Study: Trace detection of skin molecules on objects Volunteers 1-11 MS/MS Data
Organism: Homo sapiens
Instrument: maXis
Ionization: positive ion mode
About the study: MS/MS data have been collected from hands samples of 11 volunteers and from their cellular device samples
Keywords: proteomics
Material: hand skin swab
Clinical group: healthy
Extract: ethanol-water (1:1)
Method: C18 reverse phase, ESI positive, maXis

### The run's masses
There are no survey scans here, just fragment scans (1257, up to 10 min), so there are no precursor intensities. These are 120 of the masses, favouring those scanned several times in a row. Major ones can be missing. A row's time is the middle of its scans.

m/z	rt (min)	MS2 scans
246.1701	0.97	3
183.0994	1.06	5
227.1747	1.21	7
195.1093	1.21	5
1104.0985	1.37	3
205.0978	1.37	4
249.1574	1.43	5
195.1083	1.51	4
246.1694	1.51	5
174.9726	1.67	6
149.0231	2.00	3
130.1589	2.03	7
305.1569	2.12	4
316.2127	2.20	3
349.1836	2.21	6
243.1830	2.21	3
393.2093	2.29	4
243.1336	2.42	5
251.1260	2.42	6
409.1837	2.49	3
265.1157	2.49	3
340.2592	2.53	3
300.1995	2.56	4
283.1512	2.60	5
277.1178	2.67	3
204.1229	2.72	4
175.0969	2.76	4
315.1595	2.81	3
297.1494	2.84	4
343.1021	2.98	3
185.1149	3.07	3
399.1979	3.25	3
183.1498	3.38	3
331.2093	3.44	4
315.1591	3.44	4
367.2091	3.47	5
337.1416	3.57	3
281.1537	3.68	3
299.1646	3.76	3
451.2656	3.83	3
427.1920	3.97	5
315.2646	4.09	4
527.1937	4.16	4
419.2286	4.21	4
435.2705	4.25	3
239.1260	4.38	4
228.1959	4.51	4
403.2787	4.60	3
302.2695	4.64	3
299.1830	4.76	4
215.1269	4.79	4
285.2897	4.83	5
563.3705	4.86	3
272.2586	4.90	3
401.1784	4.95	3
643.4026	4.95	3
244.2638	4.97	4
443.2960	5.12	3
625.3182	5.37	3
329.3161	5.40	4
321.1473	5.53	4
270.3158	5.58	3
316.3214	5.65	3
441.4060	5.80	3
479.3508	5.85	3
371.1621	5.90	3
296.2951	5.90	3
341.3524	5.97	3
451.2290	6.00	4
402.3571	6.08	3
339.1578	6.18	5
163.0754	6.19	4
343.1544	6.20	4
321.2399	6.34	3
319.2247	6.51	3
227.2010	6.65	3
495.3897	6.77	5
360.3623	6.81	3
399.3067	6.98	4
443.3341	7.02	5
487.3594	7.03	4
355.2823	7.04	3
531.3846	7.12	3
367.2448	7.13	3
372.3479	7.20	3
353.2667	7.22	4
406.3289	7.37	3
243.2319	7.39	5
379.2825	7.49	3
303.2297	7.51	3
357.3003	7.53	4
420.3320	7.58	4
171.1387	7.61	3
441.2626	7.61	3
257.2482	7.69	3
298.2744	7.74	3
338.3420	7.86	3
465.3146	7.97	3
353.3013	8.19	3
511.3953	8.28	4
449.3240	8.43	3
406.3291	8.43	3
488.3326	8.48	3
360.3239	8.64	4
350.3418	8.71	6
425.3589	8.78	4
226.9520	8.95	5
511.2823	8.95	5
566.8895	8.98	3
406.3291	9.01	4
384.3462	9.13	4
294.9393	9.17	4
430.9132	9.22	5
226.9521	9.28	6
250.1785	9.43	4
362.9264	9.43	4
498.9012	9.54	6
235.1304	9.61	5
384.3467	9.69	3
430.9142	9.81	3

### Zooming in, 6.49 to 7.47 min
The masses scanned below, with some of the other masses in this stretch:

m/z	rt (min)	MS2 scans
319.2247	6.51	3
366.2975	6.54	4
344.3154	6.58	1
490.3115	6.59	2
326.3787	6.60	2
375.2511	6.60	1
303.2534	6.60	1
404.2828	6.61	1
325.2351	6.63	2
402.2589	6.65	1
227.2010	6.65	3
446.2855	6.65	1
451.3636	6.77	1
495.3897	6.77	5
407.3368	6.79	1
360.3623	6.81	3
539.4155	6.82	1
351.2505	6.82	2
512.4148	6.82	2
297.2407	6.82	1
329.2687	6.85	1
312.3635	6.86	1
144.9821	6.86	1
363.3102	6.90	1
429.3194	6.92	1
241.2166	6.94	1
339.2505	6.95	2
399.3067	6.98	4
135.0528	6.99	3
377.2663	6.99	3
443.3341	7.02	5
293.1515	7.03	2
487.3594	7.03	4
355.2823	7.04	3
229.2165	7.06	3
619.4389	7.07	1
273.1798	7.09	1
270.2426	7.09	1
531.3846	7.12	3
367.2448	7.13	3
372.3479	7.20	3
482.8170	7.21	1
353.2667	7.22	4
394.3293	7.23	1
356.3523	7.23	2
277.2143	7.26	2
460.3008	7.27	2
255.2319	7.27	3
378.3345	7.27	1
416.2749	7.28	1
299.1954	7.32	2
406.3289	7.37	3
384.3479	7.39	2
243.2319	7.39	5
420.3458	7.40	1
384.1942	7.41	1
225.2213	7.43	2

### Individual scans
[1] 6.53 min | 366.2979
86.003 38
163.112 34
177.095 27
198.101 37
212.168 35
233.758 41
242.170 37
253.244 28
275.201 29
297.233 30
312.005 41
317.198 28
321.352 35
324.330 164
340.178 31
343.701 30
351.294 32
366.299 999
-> Ion formula probably C20H41NNaO3+. This ion alone may not settle the call.

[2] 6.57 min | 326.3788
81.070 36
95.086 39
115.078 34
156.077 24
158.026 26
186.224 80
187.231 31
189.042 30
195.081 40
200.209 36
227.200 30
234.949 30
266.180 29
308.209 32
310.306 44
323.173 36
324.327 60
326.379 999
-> Ion formula probably C22H48N+. This scan alone may not settle the call.

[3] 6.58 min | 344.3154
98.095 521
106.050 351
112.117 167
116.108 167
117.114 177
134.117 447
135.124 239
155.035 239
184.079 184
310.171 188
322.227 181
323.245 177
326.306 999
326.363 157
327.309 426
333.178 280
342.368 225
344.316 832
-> By mass alone: 134.117 C6H16NO2+, 117.114 C4H13N4+, 106.050 C3H8NO3+. No formula scored well. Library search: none.

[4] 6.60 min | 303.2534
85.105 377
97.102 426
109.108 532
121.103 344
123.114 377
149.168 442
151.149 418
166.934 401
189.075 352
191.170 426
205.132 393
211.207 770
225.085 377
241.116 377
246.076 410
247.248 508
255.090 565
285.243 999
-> Ion formula C17H35O4+; adduct and structure open. This scan alone may not settle the call. Some main peaks are unassigned, so the spectrum may be mixed.

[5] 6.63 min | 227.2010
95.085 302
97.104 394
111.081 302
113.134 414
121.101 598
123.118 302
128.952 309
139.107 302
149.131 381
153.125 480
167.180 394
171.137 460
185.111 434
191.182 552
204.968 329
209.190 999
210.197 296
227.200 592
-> Ion formula probably C14H27O2+.

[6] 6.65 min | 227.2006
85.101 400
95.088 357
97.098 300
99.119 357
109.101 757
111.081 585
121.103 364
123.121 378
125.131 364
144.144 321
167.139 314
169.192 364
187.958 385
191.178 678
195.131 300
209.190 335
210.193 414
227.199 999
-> Losses from the precursor: 2 H2O to 191.178. By mass alone: 111.081 C7H11O+, 109.101 C8H13+, 85.101 C6H13+. No formula scored well. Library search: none.

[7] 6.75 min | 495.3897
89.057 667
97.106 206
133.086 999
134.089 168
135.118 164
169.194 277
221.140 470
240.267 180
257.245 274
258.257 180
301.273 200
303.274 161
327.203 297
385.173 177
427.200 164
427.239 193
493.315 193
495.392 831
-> Ion formula probably C26H55O8+. This scan alone may not settle the call. Some main peaks are unassigned, so the spectrum may be mixed.

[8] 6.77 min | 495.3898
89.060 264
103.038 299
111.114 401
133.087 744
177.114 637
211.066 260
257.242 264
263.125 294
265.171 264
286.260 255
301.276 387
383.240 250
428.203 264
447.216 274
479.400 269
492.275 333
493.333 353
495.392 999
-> Ion formula probably C26H55O8+. This scan alone may not settle the call. Some main peaks are unassigned, so the spectrum may be mixed.

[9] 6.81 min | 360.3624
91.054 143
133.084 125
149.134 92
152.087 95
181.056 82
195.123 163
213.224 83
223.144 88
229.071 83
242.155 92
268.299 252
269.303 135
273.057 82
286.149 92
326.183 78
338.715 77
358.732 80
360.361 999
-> By mass alone: 91.054 C7H7+. No formula scored well. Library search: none.

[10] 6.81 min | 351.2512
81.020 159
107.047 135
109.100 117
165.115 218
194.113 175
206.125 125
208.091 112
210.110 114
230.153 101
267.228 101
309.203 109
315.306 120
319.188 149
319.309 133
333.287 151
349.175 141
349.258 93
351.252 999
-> Ion formula probably C19H36NaO4+. This ion alone may not settle the call.

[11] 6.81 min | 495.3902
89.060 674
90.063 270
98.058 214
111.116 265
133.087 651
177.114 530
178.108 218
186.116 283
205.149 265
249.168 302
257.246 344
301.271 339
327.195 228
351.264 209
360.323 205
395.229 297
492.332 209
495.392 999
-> Ion formula probably C26H55O8+. This scan alone may not settle the call. Some main peaks are unassigned, so the spectrum may be mixed.

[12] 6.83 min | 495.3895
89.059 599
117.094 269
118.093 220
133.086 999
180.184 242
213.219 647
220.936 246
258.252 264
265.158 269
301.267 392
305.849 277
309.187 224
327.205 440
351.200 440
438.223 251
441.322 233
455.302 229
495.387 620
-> Ion formula probably C26H55O8+. This scan alone may not settle the call. Some main peaks are unassigned, so the spectrum may be mixed.

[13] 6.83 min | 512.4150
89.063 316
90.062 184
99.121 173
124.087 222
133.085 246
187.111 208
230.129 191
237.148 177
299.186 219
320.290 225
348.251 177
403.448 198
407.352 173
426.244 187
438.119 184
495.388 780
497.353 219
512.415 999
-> No formula scored well. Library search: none.

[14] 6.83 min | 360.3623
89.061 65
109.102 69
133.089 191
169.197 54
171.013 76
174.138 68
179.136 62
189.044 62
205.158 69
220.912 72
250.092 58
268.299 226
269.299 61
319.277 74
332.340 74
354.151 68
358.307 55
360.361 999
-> By mass alone: 89.061 C4H9O2+. No formula scored well. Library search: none.

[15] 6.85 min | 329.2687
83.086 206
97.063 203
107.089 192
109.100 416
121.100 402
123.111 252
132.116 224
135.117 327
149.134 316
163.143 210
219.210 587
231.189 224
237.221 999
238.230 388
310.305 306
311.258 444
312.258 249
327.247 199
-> Ion formula probably C19H37O4+. This scan alone may not settle the call. Some main peaks are unassigned, so the spectrum may be mixed.

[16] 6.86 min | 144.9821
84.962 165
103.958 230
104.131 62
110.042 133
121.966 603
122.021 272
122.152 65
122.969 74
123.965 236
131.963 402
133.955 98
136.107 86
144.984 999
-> Likely inorganic or metal-containing ion. (p = 0.80)

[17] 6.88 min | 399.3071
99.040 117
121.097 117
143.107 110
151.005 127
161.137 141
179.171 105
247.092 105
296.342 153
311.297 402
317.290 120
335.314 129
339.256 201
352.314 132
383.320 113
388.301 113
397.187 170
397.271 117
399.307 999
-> By mass alone: 143.107 C8H15O2+, 121.097 C4H13N2O2+. No formula scored well. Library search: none.

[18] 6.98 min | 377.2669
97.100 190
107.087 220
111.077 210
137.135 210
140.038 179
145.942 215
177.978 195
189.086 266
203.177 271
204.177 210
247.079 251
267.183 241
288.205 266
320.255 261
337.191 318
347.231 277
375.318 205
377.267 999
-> By mass alone: 107.087 C8H11+. No formula scored well. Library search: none.

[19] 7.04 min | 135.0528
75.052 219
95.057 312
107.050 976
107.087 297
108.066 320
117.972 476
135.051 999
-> No formula scored well. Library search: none.

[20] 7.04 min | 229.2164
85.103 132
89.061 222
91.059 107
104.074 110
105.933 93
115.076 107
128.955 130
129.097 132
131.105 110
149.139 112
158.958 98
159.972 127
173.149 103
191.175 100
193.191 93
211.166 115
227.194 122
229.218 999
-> Ion formula C14H29O2+; adduct and structure open. This scan alone may not settle the call. Some main peaks are unassigned, so the spectrum may be mixed.

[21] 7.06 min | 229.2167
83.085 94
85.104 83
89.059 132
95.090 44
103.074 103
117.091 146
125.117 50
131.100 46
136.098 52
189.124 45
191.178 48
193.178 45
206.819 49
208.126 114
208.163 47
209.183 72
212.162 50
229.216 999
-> Ion formula probably C14H29O2+. This scan alone may not settle the call.

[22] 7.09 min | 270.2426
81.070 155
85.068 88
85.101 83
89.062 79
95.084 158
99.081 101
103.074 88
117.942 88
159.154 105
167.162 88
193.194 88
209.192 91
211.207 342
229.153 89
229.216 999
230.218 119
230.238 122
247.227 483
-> By mass alone: 99.081 C6H11O+, 85.101 C6H13+, 81.070 C6H9+. No formula scored well. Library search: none.

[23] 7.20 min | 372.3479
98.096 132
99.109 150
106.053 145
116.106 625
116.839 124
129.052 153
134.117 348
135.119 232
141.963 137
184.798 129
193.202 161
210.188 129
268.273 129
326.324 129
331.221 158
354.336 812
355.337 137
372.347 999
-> Ion formula probably C22H46NO3+. This scan alone may not settle the call.

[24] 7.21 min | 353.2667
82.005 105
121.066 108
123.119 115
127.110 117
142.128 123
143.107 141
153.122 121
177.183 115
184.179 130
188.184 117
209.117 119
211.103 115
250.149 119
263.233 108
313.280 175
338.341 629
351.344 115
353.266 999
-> By mass alone: 143.107 C8H15O2+. No formula scored well. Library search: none.

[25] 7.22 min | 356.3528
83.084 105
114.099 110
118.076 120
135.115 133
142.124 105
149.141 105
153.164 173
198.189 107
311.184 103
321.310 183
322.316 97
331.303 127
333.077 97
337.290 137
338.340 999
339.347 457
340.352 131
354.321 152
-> Ion formula C22H46NO2+; adduct and structure open. This scan alone may not settle the call. (p = 0.94).
Peak assignments: 153.164 C11H21+; 338.340 C22H44NO+ loss of H2O

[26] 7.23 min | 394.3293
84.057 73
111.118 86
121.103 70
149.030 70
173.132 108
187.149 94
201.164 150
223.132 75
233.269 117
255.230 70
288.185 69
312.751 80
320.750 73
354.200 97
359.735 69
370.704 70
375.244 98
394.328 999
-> Ion formula probably C22H45NNaO3+. This ion alone may not settle the call.

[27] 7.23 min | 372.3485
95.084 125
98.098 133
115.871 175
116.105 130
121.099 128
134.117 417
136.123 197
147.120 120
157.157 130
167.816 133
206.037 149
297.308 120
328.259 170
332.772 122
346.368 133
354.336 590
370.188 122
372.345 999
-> Ion formula probably C22H46NO3+.

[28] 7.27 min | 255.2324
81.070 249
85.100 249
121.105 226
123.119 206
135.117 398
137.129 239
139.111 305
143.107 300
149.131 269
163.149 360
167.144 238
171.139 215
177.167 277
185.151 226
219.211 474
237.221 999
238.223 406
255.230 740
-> Ion formula C16H31O2+; adduct and structure open. This scan alone may not settle the call.

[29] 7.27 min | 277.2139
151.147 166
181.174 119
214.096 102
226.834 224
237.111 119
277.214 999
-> Ion formula probably C16H30NaO2+. This ion alone may not settle the call.

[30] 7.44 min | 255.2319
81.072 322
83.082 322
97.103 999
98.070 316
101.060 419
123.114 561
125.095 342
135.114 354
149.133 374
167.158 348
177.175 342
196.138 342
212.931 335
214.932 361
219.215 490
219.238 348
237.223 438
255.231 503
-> Ion formula C16H31O2+; adduct and structure open. This scan alone may not settle the call. Some main peaks are unassigned, so the spectrum may be mixed.

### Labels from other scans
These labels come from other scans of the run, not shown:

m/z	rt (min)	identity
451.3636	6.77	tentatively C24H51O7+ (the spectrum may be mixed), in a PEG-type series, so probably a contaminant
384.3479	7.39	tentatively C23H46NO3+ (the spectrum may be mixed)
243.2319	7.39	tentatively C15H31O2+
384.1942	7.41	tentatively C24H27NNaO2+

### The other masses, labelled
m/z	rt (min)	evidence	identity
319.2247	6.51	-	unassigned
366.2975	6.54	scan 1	tentatively C20H41NNaO3+
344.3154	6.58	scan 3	unassigned
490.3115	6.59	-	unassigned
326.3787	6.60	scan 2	tentatively C22H48N+
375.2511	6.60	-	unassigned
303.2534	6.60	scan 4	probably C17H35O4+ (the spectrum may be mixed)
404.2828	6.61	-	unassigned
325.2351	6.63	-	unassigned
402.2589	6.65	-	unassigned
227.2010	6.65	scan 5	tentatively C14H27O2+
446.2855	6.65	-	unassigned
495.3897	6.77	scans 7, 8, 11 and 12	tentatively C26H55O8+ (the spectrum may be mixed), in a PEG-type series, so probably a contaminant
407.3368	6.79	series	probably an ethoxylated polymer, in a series 44.026 Da apart in neutral mass
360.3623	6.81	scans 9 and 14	unassigned
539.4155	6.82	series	probably an ethoxylated polymer, in a series 44.026 Da apart in neutral mass
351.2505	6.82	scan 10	tentatively C19H36NaO4+
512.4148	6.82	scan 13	unassigned
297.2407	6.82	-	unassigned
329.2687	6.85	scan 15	tentatively C19H37O4+ (the spectrum may be mixed)
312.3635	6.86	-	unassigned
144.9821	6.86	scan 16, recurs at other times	probably an inorganic or metal-containing ion (perhaps background, or a peak's tail)
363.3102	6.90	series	probably an ethoxylated polymer, in a series 44.026 Da apart in neutral mass
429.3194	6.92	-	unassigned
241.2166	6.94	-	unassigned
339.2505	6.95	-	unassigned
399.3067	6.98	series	probably an ethoxylated polymer, in a series 44.026 Da apart in neutral mass
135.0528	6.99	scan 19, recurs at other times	unassigned (perhaps background, or a peak's tail)
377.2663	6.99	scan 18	unassigned
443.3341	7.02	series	probably an ethoxylated polymer, in a series 44.026 Da apart in neutral mass
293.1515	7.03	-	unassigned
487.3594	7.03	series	probably an ethoxylated polymer, in a series 44.026 Da apart in neutral mass
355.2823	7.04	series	probably an ethoxylated polymer, in a series 44.026 Da apart in neutral mass
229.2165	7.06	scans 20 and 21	probably C14H29O2+ (the spectrum may be mixed)
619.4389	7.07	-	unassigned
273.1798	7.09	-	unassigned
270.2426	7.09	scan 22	unassigned
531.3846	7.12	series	probably an ethoxylated polymer, in a series 44.026 Da apart in neutral mass
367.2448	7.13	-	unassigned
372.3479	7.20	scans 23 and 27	tentatively C22H46NO3+
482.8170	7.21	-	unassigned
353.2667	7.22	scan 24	unassigned
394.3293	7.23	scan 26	tentatively C22H45NNaO3+
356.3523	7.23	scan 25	probably C22H46NO2+
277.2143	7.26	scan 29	tentatively C16H30NaO2+
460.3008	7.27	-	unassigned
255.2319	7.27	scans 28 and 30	probably C16H31O2+
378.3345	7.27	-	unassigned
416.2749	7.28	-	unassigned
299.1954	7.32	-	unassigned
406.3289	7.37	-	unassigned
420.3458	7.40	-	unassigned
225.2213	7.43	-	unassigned